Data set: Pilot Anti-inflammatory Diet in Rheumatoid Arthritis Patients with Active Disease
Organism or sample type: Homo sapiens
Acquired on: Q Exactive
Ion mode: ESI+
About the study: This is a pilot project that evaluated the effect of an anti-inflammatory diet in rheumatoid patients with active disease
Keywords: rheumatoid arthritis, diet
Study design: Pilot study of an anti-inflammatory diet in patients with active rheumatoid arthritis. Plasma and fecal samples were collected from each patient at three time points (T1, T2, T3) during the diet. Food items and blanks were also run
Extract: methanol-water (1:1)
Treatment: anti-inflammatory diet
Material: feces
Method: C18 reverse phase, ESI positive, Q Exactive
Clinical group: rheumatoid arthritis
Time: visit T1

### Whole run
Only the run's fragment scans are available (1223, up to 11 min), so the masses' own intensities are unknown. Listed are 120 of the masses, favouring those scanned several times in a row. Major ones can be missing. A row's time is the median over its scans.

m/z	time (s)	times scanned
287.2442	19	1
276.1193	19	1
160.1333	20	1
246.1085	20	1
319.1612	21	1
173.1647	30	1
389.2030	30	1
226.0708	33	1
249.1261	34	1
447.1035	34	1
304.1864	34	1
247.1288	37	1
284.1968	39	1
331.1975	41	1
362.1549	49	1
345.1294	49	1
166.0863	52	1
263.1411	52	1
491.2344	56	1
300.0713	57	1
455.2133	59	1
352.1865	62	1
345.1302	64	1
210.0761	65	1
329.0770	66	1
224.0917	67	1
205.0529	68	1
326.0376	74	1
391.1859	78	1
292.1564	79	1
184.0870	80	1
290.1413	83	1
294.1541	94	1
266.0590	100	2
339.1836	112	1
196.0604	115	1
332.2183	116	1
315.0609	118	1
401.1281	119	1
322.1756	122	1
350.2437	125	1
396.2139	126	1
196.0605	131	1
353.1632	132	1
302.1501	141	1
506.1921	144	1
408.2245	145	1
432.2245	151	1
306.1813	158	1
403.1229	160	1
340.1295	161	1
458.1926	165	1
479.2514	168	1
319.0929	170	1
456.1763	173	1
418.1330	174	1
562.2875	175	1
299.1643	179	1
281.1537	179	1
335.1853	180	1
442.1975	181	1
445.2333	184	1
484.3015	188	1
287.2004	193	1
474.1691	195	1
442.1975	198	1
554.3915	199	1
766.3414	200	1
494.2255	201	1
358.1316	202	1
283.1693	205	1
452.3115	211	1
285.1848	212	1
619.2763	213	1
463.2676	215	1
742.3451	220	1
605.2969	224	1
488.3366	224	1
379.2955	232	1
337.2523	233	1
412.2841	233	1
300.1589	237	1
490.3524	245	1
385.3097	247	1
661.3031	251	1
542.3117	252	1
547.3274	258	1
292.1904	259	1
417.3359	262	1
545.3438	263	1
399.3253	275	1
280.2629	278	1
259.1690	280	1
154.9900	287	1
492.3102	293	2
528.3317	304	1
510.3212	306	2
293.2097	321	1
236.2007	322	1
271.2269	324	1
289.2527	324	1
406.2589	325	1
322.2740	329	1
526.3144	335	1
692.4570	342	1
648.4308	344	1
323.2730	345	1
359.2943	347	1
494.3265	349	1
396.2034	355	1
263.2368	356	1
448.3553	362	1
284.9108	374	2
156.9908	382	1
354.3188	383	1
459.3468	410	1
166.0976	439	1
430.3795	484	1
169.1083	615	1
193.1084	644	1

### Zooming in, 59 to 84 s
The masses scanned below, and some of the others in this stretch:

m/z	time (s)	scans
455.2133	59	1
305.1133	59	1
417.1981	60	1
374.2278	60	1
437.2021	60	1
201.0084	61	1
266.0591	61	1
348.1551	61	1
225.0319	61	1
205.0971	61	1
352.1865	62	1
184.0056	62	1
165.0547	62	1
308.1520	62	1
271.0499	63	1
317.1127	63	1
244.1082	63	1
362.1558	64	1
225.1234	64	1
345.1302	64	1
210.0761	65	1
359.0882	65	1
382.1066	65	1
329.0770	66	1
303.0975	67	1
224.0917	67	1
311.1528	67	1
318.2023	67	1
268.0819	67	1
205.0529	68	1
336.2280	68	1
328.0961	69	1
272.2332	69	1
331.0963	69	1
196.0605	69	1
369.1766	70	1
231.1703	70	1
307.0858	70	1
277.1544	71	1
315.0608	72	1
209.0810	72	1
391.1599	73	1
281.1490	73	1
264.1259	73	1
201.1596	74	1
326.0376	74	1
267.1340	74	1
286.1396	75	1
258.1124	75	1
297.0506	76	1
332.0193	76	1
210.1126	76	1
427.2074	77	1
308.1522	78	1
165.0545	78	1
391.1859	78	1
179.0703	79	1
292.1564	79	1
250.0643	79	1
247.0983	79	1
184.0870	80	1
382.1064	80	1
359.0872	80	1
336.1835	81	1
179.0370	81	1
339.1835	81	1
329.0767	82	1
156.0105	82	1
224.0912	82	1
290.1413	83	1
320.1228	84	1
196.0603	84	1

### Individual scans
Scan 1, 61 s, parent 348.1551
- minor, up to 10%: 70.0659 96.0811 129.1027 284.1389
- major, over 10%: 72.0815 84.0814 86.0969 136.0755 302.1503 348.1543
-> Best ion formula, uncertain: C17H22N3O5+. Another ion of the same compound would help confirm this. Confidence 0.67.
Peak assignments:
70.0659 C4H8N+
72.0815 C4H10N+
84.0814 C5H10N+
86.0969 C5H12N+
96.0811 C6H10N+
129.1027 C6H13N2O+
136.0755 C8H10NO+
284.1389 C16H18N3O2+ (loss of CH2O2 + H2O)
302.1503 C16H20N3O3+ (loss of CH2O2)
348.1543 C17H22N3O5+ precursor

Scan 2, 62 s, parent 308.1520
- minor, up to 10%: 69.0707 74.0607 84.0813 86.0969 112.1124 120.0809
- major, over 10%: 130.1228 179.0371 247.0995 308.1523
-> [M+H]+, C16H22ClN3O, CC(CCCNCCO)Nc1ccnc2cc(Cl)ccc12, Cletoquine [level 2].
Peak assignments:
69.0707 C5H9+
74.0607 C3H8NO+
84.0813 C5H10N+
112.1124 C7H14N+
130.1228 C7H16NO+ (*C(C)CCCNCCO)
179.0371 C9H8ClN2+ (*Nc1ccnc2cc(Cl)ccc12)
247.0995 C14H16ClN2+ (*CCCC(C)Nc1ccnc2cc(Cl)ccc12)
308.1523 C16H23ClN3O+ precursor

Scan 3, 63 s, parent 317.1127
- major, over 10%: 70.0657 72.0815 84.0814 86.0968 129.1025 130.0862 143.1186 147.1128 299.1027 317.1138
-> C16H17N2O5+ fits the precursor's mass; [M+H]+ of C16H16N2O5. Structure not assigned.
Peak assignments:
70.0657 C4H8N+
72.0815 C4H10N+
84.0814 C5H10N+
130.0862 C6H12NO2+
299.1027 C16H15N2O4+ (loss of H2O)
317.1138 C16H17N2O5+ precursor

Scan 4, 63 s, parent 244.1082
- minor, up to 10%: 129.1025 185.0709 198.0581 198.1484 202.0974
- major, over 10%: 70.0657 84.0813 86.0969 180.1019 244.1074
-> C13H14N3O2+ fits the precursor's mass; [M+H]+ of C13H13N3O2. Structure not assigned.
Peak assignments:
70.0657 C4H8N+
84.0813 C5H10N+
185.0709 C11H9N2O+ (loss of C2H5NO)
202.0974 C11H12N3O+ (loss of C2H2O)
244.1074 C13H14N3O2+ precursor

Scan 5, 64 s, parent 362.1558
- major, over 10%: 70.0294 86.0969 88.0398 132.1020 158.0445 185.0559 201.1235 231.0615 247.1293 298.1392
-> Ion C14H24N3O8+, likely [M+H]+ of C14H23N3O8; structure open. Confidence 0.98.
Ranked candidates for C14H23N3O8 [M+H]+:
Asp-Asp-Ile, CCC(C)C(NC(=O)C(CC(=O)O)NC(=O)C(N)CC(=O)O)C(=O)O: 12%
Asp-Asp-Leu, CC(C)CC(NC(=O)C(CC(=O)O)NC(=O)C(N)CC(=O)O)C(=O)O: 11%
other: 77%
Peak assignments:
70.0294 C3H4NO+
86.0969 C5H12N+
88.0398 C3H6NO2+
132.1020 C6H14NO2+
158.0445 C6H8NO4+
185.0559 C7H9N2O4+
201.1235 C9H17N2O3+
231.0615 C8H11N2O6+
247.1293 C10H19N2O5+
298.1392 C13H20N3O5+ (loss of CH2O2 + H2O)

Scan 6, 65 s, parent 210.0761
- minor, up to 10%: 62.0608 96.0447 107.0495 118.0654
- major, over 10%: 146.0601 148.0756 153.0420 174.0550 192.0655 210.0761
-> Ion C10H12NO4+, likely [M+H]+ of C10H11NO4; structure open. Confidence 0.94.
Ranked candidates for C10H11NO4 [M+H]+:
CC(=O)CNc1cc(C(=O)O)ccc1O: 24%
other: 76%
Peak assignments:
62.0608 C2H8NO+
96.0447 C5H6NO+
107.0495 C7H7O+
118.0654 C8H8N+ (loss of C2H4O4)
146.0601 C9H8NO+ (loss of CH2O2 + H2O)
148.0756 C9H10NO+ (loss of CH2O3)
153.0420 C7H7NO3+•
174.0550 C10H8NO2+ (loss of 2 H2O)
192.0655 C10H10NO3+ (loss of H2O)
210.0761 C10H12NO4+ precursor

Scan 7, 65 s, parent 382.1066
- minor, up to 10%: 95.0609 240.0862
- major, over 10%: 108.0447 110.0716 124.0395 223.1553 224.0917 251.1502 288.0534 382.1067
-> Ion C16H20N3O6S+, likely [M+H]+ of C16H19N3O6S; structure open. Confidence 0.97. Likely class: Benzene and substituted derivatives.
Ranked candidates for C16H19N3O6S [M+H]+:
O=S(=O)(Nc1ccccn1)c1ccc(NC2OCC(O)C(O)C2O)cc1 (in silico): 22%
O=S(=O)(Nc1ccccn1)c1ccc(N=CC(O)C(O)C(O)CO)cc1: 5%
other: 73%
Peak assignments:
95.0609 C5H7N2+
108.0447 C6H6NO+
110.0716 C5H8N3+
124.0395 C6H6NO2+
224.0917 C11H14NO4+
240.0862 C11H14NO5+
288.0534 C11H14NO6S+ (loss of C5H6N2)
382.1067 C16H20N3O6S+ precursor

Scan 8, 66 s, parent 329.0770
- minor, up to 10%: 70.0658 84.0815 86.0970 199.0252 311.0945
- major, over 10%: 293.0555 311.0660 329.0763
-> Ion C16H13N2O6+, likely [M+H]+ of C16H12N2O6; structure open. Confidence 0.91.
Ranked candidates for C16H12N2O6 [M+H]+:
Actinocin, Cc1c2oc3c(C)ccc(C(=O)O)c3nc-2c(C(=O)O)c(N)c1=O: 21%
O=C(O)c1cc(N=CC=Nc2ccc(O)c(C(=O)O)c2)ccc1O: 11%
O=C(O)c1cccc(N=CC=Nc2cccc(C(=O)O)c2O)c1O: 7%
O=C(O)c1cc(C=NN=Cc2ccc(O)c(C(=O)O)c2)ccc1O: 6%
other: 55%
Peak assignments:
293.0555 C16H9N2O4+ (loss of 2 H2O)
311.0660 C16H11N2O5+ (loss of H2O)
329.0763 C16H13N2O6+ precursor

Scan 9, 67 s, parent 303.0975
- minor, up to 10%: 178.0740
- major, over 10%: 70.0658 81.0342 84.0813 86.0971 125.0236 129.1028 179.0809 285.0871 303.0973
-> Level 4: C15H14N2O5 | [M+H]+.
Peak assignments:
70.0658 C4H8N+
81.0342 C5H5O+
84.0813 C5H10N+
125.0236 C6H5O3+
178.0740 C9H10N2O2+•
179.0809 C9H11N2O2+
285.0871 C15H13N2O4+ (loss of H2O)
303.0973 C15H15N2O5+ precursor

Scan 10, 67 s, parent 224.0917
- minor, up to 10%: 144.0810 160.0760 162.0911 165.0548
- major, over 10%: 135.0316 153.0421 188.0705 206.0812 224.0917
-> Ion formula C11H14NO4+; adduct and structure open. Confidence 1.00. Likely class: Benzene and substituted derivatives.
Peak assignments:
135.0316 C7H5NO2+•
153.0421 C7H7NO3+•
160.0760 C10H10NO+ (loss of CH2O2 + H2O)
162.0911 C10H12NO+ (loss of CH2O3)
188.0705 C11H10NO2+ (loss of 2 H2O)
206.0812 C11H12NO3+ (loss of H2O)
224.0917 C11H14NO4+ precursor

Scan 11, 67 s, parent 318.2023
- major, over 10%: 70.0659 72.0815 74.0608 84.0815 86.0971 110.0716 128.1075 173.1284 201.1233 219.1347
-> Ion C14H28N3O5+, likely [M+H]+ of C14H27N3O5; structure open. Confidence 0.98.
Ranked candidates for C14H27N3O5 [M+H]+:
Val-Thr-Val, CC(C)C(N)C(=O)NC(C(=O)NC(C(=O)O)C(C)C)C(C)O: 49%
other: 51%
Peak assignments:
70.0659 C4H8N+
72.0815 C4H10N+
74.0608 C3H8NO+
84.0815 C5H10N+
86.0971 C5H12N+
110.0716 C5H8N3+
128.1075 C7H14NO+
173.1284 C8H17N2O2+
201.1233 C9H17N2O3+
219.1347 C9H19N2O4+ (loss of C5H9NO)

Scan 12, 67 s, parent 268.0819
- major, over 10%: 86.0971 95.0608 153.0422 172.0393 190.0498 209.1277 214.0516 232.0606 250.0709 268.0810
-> Ion C12H14NO6+, likely [M+H]+ of C12H13NO6; structure open. Confidence 0.85.
Peak assignments:
153.0422 C7H7NO3+•
172.0393 C10H6NO2+
190.0498 C10H8NO3+ (loss of C2H6O3)
232.0606 C12H10NO4+ (loss of 2 H2O)
250.0709 C12H12NO5+ (loss of H2O)
268.0810 C12H14NO6+ precursor

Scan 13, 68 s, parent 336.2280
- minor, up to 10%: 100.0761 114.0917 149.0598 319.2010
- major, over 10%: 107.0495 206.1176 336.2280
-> Ion C18H30N3O3+, likely [M+H]+ of C18H29N3O3; structure open. Confidence 0.98. Likely class: Phenols.
Ranked candidates for C18H29N3O3 [M+H]+:
CC(=O)NCCCCNCCCNC(=O)CCc1ccc(O)cc1 (in silico): 22%
other: 78%
Peak assignments:
107.0495 C7H7O+
114.0917 C6H12NO+
149.0598 C9H9O2+
206.1176 C12H16NO2+
336.2280 C18H30N3O3+ precursor

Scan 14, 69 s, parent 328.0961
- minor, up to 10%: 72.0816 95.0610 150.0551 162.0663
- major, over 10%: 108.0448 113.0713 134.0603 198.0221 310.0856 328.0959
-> Ion C13H18N3O5S+, likely [M+H]+ of C13H17N3O5S; structure open. Confidence 0.91. Likely class: Benzene and substituted derivatives.
Ranked candidates for C13H17N3O5S [M+H]+:
CC(=O)Nc1ccc(S(=O)(=O)NN=C(C)CCC(=O)O)cc1: 11%
other: 89%
Peak assignments:
72.0816 C4H10N+
95.0610 C5H7N2+
108.0448 C6H6NO+
113.0713 C5H9N2O+
134.0603 C8H8NO+
150.0551 C8H8NO2+
162.0663 C8H8N3O+
198.0221 C8H8NO3S+
310.0856 C13H16N3O4S+ (loss of H2O)
328.0959 C13H18N3O5S+ precursor

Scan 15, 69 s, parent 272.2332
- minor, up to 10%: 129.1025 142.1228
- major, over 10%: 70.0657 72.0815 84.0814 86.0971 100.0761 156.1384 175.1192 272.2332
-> Ion C14H30N3O2+, likely [M+H]+ of C14H29N3O2; structure open. Confidence 0.89.
Peak assignments:
70.0657 C4H8N+
72.0815 C4H10N+
84.0814 C5H10N+
86.0971 C5H12N+
100.0761 C5H10NO+
129.1025 C6H13N2O+
142.1228 C8H16NO+
156.1384 C9H18NO+
272.2332 C14H30N3O2+ precursor

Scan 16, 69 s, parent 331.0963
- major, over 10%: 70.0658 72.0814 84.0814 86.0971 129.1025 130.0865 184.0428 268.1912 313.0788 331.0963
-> Low-mass fragments fit 130.0865 C6H12NO2+, 129.1025 C6H13N2O+, 86.0971 C5H12N+, 84.0814 C5H10N+, 72.0814 C4H10N+, 70.0658 C4H8N+. Possible markers: 86.0971 (leucine or isoleucine immonium), 84.0814 (lysine or pipecolate immonium), 70.0658 (proline immonium). No formula scored well. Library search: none.

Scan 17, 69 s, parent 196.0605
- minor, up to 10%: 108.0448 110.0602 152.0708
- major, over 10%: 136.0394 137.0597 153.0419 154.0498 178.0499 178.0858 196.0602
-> Ion C9H10NO4+, likely [M+H]+ of C9H9NO4; structure open. Confidence 0.95.
Peak assignments:
108.0448 C6H6NO+ (loss of C3H4O3)
110.0602 C6H8NO+ (loss of C3H2O3)
136.0394 C7H6NO2+ (loss of C2H4O2)
137.0597 C8H9O2+ (loss of CHNO2)
152.0708 C8H10NO2+ (loss of CO2)
153.0419 C7H7NO3+•
154.0498 C7H8NO3+ (loss of C2H2O)
178.0499 C9H8NO3+ (loss of H2O)
196.0602 C9H10NO4+ precursor

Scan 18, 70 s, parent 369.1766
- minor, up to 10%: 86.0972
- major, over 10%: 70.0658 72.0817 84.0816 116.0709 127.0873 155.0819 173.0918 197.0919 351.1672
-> Ion C16H25N4O6+, likely [M+H]+ of C16H24N4O6; structure open. Confidence 0.84.
Peak assignments:
70.0658 C4H8N+
72.0817 C4H10N+
84.0816 C5H10N+
86.0972 C5H12N+
116.0709 C5H10NO2+
127.0873 C6H11N2O+
155.0819 C7H11N2O2+
173.0918 C7H13N2O3+
197.0919 C9H13N2O3+
351.1672 C16H23N4O5+ (loss of H2O)

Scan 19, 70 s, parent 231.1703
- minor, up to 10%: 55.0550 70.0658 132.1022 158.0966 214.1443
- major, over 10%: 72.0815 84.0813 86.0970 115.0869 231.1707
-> Ion C11H23N2O3+, likely [M+H]+ of C11H22N2O3; structure open. Confidence 0.94. Likely class: Carboxylic acids and derivatives.
Ranked candidates for C11H22N2O3 [M+H]+:
Valylleucine, CC(C)CC(NC(=O)C(N)C(C)C)C(=O)O: 15%
ValylIsoleucine, CCC(C)C(NC(=O)C(N)C(C)C)C(=O)O: 9%
other: 76%
Peak assignments:
55.0550 C4H7+
70.0658 C4H8N+
72.0815 C4H10N+
84.0813 C5H10N+
86.0970 C5H12N+
115.0869 C5H11N2O+
132.1022 C6H14NO2+ (loss of C5H9NO)
214.1443 C11H20NO3+ (loss of NH3)
231.1707 C11H23N2O3+ precursor

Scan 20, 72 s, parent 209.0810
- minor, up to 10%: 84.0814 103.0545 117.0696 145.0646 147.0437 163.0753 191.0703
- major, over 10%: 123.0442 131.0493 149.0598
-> Ion formula C11H13O4+; adduct and structure open. Confidence 1.00.
Peak assignments:
103.0545 C8H7+
123.0442 C7H7O2+ (loss of C4H6O2)
131.0493 C9H7O+ (loss of C2H6O3)
147.0437 C9H7O2+ (loss of C2H6O2)
149.0598 C9H9O2+ (loss of C2H4O2)
163.0753 C10H11O2+ (loss of CH2O2)
191.0703 C11H11O3+ (loss of H2O)

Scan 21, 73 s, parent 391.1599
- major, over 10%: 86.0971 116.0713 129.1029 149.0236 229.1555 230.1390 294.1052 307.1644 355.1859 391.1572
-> Comes out with scan 18, and together they fit one molecule, C16H24N4O6, as [M+H]+ there and [M+Na]+ here. So this ion is probably C16H24N4NaO6+.
Peak assignments:
86.0971 C5H12N+
116.0713 C5H10NO2+
129.1029 C6H13N2O+
149.0236 C8H5O3+
229.1555 C11H21N2O3+
230.1390 C11H20NO4+
307.1644 C14H24N2NaO4+ (loss of C2N2O2)
391.1572 C16H24N4NaO6+ precursor

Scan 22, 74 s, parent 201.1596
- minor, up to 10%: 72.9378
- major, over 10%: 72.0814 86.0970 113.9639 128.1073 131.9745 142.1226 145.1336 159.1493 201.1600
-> Level 3: C10H20N2O2 | [M+H]+ | N(CCCCCNC(=O)CC)C(C)=O or isomer.
Peak assignments:
72.0814 C4H10N+
86.0970 C5H12N+
128.1073 C7H14NO+ (loss of C3H7NO)
142.1226 C8H16NO+ (loss of C2H5NO)
145.1336 C7H17N2O+ (loss of C3H4O)
159.1493 C8H19N2O+ (loss of C2H2O)
201.1600 C10H21N2O2+ precursor

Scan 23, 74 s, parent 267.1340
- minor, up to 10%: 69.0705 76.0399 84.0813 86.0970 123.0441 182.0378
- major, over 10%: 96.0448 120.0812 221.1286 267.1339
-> Ion C13H19N2O4+, likely [M+H]+ of C13H18N2O4; structure open. Confidence 0.81. Likely class: Carboxylic acids and derivatives.
Peak assignments:
69.0705 C5H9+
76.0399 C2H6NO2+
84.0813 C5H10N+
86.0970 C5H12N+
96.0448 C5H6NO+
120.0812 C8H10N+
123.0441 C7H7O2+
221.1286 C12H17N2O2+ (loss of CH2O2)
267.1339 C13H19N2O4+ precursor

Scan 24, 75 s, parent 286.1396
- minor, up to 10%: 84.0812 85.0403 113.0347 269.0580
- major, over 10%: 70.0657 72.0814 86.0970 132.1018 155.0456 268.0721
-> Ion C12H20N3O5+, likely [M+H]+ of C12H19N3O5; structure open. Confidence 0.89. Likely class: Carboxylic acids and derivatives.
Ranked candidates for C12H19N3O5 [M+H]+:
CC(C)CC(NC(=O)CCC1NC(=O)NC1=O)C(=O)O: 25%
other: 75%
Peak assignments:
70.0657 C4H8N+
72.0814 C4H10N+
84.0812 C5H10N+
85.0403 C3H5N2O+
86.0970 C5H12N+
113.0347 C4H5N2O2+
132.1018 C6H14NO2+
155.0456 C6H7N2O3+

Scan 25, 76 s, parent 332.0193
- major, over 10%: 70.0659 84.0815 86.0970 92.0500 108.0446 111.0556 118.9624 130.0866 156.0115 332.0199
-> Low-mass fragments fit 130.0866 C6H12NO2+, 111.0556 C5H7N2O+, 108.0446 C6H6NO+, 92.0500 C6H6N+, 86.0970 C5H12N+, 84.0815 C5H10N+. Possible markers: 86.0970 (leucine or isoleucine immonium), 84.0815 (lysine or pipecolate immonium). No formula scored well. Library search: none.

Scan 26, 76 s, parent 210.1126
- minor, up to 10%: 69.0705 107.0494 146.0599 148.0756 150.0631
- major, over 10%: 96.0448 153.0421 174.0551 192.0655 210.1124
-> Ion C11H16NO3+, likely [M+H]+ of C11H15NO3; structure open. Confidence 0.78.
Peak assignments:
69.0705 C5H9+
96.0448 C5H6NO+
107.0494 C7H7O+
146.0599 C9H8NO+
148.0756 C9H10NO+ (loss of C2H6O2)
153.0421 C7H7NO3+•
210.1124 C11H16NO3+ precursor

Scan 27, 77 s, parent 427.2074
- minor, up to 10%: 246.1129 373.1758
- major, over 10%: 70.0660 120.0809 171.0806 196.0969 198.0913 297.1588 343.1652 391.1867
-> Ion C20H31N2O8+, likely [M+H]+ of C20H30N2O8; structure open. Confidence 0.98. Likely class: Carboxylic acids and derivatives.
Ranked candidates for C20H30N2O8 [M+H]+:
CC(C)C(NC(=O)C(Cc1ccccc1)NCC(=O)C(O)C(O)C(O)CO)C(=O)O (in silico): 13%
other: 87%
Peak assignments:
70.0660 C4H8N+
120.0809 C8H10N+
171.0806 C12H11O+
196.0969 C10H14NO3+
198.0913 C13H12NO+
246.1129 C14H16NO3+
343.1652 C19H23N2O4+
373.1758 C20H25N2O5+ (loss of 3 H2O)
391.1867 C20H27N2O6+ (loss of 2 H2O)

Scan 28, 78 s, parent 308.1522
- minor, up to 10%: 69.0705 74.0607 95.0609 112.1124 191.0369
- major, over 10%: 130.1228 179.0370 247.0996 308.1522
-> [M+H]+ of Cletoquine (C16H22ClN3O); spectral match. CC(CCCNCCO)Nc1ccnc2cc(Cl)ccc12.
Peak assignments:
69.0705 C5H9+
74.0607 C3H8NO+
112.1124 C7H14N+
130.1228 C7H16NO+ (*C(C)CCCNCCO)
179.0370 C9H8ClN2+ (*Nc1ccnc2cc(Cl)ccc12)
191.0369 C10H8ClN2+
247.0996 C14H16ClN2+ (*CCCC(C)Nc1ccnc2cc(Cl)ccc12)
308.1522 C16H23ClN3O+ precursor

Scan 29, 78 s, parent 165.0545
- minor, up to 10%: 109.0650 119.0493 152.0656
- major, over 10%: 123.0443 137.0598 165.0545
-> Ion formula C9H9O3+; adduct and structure open. Confidence 1.00.
Peak assignments:
109.0650 C7H9O+ (loss of C2O2)
123.0443 C7H7O2+ (loss of C2H2O)
137.0598 C8H9O2+ (loss of CO)
165.0545 C9H9O3+ precursor

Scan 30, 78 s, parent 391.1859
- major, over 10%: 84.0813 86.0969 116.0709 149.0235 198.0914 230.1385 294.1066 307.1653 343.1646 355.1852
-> Elutes with scan 27, and together they fit one molecule, C20H30N2O8, as [M+H]+ there and [M+H-2H2O]+ here. Going by this scan only: Low-mass fragments fit 116.0709 C5H10NO2+, 86.0969 C5H12N+, 84.0813 C5H10N+. Possible markers: 86.0969 (leucine or isoleucine immonium), 84.0813 (lysine or pipecolate immonium). No formula scored well. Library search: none.

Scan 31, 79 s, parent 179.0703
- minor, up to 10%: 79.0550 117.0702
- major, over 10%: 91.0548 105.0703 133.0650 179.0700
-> Ion C10H11O3+, likely [M+H]+ of C10H10O3; structure open. Confidence 0.88.
Peak assignments:
91.0548 C7H7+ (loss of C3H4O3)
105.0703 C8H9+ (loss of C2H2O3)
117.0702 C9H9+ (loss of CH2O3)
133.0650 C9H9O+ (loss of CH2O2)
179.0700 C10H11O3+ precursor

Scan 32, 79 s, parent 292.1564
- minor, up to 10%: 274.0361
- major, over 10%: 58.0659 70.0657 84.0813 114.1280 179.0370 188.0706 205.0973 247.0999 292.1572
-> Likely Desethylchloroquine, CCNCCCC(C)Nc1ccnc2cc(Cl)ccc12 (C16H22ClN3, [M+H]+). Confidence 0.74. Likely class: Quinolines and derivatives.
Ranked candidates for C16H22ClN3 [M+H]+:
Desethylchloroquine, CCNCCCC(C)Nc1ccnc2cc(Cl)ccc12: 74%
CC(CCCN(C)C)Nc1ccnc2cc(Cl)ccc12: 3%
other: 23%
Peak assignments:
58.0659 C3H8N+
70.0657 C4H8N+
84.0813 C5H10N+
114.1280 C7H16N+ (*C(C)CCCNCC)
179.0370 C9H8ClN2+ (*Nc1ccnc2cc(Cl)ccc12)
247.0999 C14H16ClN2+ (loss of C2H7N)
292.1572 C16H23ClN3+ precursor

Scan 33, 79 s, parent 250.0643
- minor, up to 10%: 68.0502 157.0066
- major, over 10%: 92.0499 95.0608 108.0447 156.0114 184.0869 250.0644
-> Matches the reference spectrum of Sulfapyridine. Formula C11H11N3O2S, ion [M+H]+, structure Nc1ccc(S(=O)(=O)Nc2ccccn2)cc1. Class: Benzenoids > Benzene and substituted derivatives.
Peak assignments:
92.0499 C6H6N+ (*c1ccc(N)cc1)
95.0608 C5H7N2+ (*Nc1ccccn1)
108.0447 C6H6NO+
156.0114 C6H6NO2S+ (*S(=O)(=O)c1ccc(N)cc1)
157.0066 C5H5N2O2S+ (*S(=O)(=O)Nc1ccccn1)
184.0869 C11H10N3+ (loss of H2O2S)
250.0644 C11H12N3O2S+ precursor

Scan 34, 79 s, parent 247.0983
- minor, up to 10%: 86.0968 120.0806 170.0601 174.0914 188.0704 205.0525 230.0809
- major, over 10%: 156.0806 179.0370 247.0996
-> Probably not a sample metabolite as such: calcium adduct ion, CaC11H17N3O+. Confidence 0.59.

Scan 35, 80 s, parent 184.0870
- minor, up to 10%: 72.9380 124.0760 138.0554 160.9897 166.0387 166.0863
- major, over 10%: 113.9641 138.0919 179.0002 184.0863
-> No formula scored well. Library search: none.

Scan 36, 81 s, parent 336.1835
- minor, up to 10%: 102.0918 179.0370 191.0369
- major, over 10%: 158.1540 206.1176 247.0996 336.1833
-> Hydroxychloroquine, C18H26ClN3O, [M+H]+, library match (level 2). SMILES CCN(CCO)CCCC(C)Nc1ccnc2cc(Cl)ccc12. Compound class: Quinolines and derivatives.
Peak assignments:
102.0918 C5H12NO+ (*CN(CC)CCO)
158.1540 C9H20NO+ (*C(C)CCCN(CC)CCO)
179.0370 C9H8ClN2+ (*Nc1ccnc2cc(Cl)ccc12)
191.0369 C10H8ClN2+
247.0996 C14H16ClN2+ (*CCCC(C)Nc1ccnc2cc(Cl)ccc12)
336.1833 C18H27ClN3O+ precursor

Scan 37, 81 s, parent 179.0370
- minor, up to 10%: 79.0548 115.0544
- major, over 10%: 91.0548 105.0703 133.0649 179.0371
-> Low-mass fragments fit 91.0548 C7H7+. No formula scored well. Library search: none.

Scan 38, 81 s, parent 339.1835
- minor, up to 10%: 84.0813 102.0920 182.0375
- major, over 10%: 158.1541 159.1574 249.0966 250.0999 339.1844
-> Low-mass fragments fit 158.1541 C9H20NO+, 102.0920 C5H12NO+. No formula scored well. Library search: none.

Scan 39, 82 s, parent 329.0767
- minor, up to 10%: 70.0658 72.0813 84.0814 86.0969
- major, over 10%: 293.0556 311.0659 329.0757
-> Ion C16H13N2O6+, likely [M+H]+ of C16H12N2O6; structure open. Confidence 0.92.
Ranked candidates for C16H12N2O6 [M+H]+:
Actinocin, Cc1c2oc3c(C)ccc(C(=O)O)c3nc-2c(C(=O)O)c(N)c1=O: 21%
O=C(O)c1cc(N=CC=Nc2ccc(O)c(C(=O)O)c2)ccc1O: 11%
O=C(O)c1cccc(N=CC=Nc2cccc(C(=O)O)c2O)c1O: 7%
O=C(O)c1cc(C=NN=Cc2ccc(O)c(C(=O)O)c2)ccc1O: 6%
other: 55%
Peak assignments:
293.0556 C16H9N2O4+ (loss of 2 H2O)
311.0659 C16H11N2O5+ (loss of H2O)
329.0757 C16H13N2O6+ precursor

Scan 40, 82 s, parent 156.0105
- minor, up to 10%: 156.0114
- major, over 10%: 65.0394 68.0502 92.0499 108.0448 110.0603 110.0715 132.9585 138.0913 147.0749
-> Low-mass fragments fit 108.0448 C6H6NO+, 92.0499 C6H6N+. No formula scored well. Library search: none.

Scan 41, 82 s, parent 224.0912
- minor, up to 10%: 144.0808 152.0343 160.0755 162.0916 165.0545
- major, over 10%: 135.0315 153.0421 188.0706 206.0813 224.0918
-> Ion formula C11H14NO4+; adduct and structure open. Confidence 1.00. Likely class: Benzene and substituted derivatives.
Peak assignments:
135.0315 C7H5NO2+•
144.0808 C10H10N+ (loss of CH4O4)
153.0421 C7H7NO3+•
160.0755 C10H10NO+ (loss of CH2O2 + H2O)
162.0916 C10H12NO+ (loss of CH2O3)
188.0706 C11H10NO2+ (loss of 2 H2O)
206.0813 C11H12NO3+ (loss of H2O)
224.0918 C11H14NO4+ precursor

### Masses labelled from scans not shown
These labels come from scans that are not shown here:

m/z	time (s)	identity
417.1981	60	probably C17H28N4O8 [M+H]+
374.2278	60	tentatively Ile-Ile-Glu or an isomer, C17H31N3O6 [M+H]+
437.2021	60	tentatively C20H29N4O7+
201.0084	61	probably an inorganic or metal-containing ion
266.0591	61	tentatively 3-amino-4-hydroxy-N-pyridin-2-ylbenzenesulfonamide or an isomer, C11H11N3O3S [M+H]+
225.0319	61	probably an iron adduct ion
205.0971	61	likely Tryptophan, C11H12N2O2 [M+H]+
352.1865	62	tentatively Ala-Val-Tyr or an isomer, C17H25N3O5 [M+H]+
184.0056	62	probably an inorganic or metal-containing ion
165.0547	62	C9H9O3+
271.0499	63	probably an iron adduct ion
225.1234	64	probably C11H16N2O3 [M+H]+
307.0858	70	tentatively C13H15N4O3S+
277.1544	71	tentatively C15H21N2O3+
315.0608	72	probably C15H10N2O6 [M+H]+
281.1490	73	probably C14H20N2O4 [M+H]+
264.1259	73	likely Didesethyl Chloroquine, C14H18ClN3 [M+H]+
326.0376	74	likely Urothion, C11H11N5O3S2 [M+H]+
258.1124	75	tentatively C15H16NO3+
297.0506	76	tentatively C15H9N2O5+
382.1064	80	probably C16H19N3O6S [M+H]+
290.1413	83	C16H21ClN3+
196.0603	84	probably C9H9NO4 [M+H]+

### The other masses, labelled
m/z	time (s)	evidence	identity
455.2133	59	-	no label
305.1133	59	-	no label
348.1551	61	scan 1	tentatively C17H22N3O5+
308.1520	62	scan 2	putatively Cletoquine, C16H22ClN3O [M+H]+
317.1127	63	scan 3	probably C16H16N2O5 [M+H]+
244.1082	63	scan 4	probably C13H13N3O2 [M+H]+
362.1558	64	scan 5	probably C14H23N3O8 [M+H]+
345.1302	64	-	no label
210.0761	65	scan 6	probably C10H11NO4 [M+H]+
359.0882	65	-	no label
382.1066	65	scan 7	probably C16H19N3O6S [M+H]+
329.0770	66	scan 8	probably C16H12N2O6 [M+H]+
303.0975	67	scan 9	probably C15H14N2O5 [M+H]+
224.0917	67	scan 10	C11H14NO4+
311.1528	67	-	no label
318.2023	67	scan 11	probably C14H27N3O5 [M+H]+
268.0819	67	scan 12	probably C12H13NO6 [M+H]+
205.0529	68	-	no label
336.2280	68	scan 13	probably C18H29N3O3 [M+H]+
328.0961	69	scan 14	probably C13H17N3O5S [M+H]+
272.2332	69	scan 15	probably C14H29N3O2 [M+H]+
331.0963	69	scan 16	no label
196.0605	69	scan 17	probably C9H9NO4 [M+H]+
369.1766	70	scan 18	probably C16H24N4O6 [M+H]+
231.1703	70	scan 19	probably C11H22N2O3 [M+H]+
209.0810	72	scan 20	C11H13O4+
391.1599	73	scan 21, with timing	probably [M+Na]+ of the molecule that gives 369.1766 (C16H24N4O6)
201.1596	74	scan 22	tentatively CCC(=O)NCCCCCNC(C)=O or an isomer, C10H20N2O2 [M+H]+
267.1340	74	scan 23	probably C13H18N2O4 [M+H]+
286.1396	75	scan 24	probably C12H19N3O5 [M+H]+
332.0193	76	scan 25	no label
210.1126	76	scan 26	probably C11H15NO3 [M+H]+
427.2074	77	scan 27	probably C20H30N2O8 [M+H]+
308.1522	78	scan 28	putatively Cletoquine, C16H22ClN3O [M+H]+
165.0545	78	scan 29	C9H9O3+
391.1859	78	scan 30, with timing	probably [M+H-2H2O]+ of the molecule that gives 427.2074 (C20H30N2O8)
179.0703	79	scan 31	probably C10H10O3 [M+H]+
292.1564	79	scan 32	likely Desethylchloroquine, C16H22ClN3 [M+H]+
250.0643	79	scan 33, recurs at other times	putatively Sulfapyridine, C11H11N3O2S [M+H]+, often an added standard (perhaps background, or a peak's tail)
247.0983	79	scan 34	probably a calcium adduct ion
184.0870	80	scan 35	no label
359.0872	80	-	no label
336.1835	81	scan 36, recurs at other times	putatively Hydroxychloroquine, C18H26ClN3O [M+H]+ (perhaps background, or a peak's tail)
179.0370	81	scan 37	no label
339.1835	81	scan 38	no label
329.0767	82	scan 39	probably C16H12N2O6 [M+H]+
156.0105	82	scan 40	no label
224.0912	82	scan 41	C11H14NO4+
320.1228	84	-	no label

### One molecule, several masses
- At 70 s, 2 masses probably come from one molecule, C16H24N4O6: 369.1766 [M+H]+ and 391.1599 [M+Na]+.
- At 77 s, 2 masses probably come from one molecule, C20H30N2O8: 427.2074 [M+H]+ and 391.1859 [M+H-2H2O]+.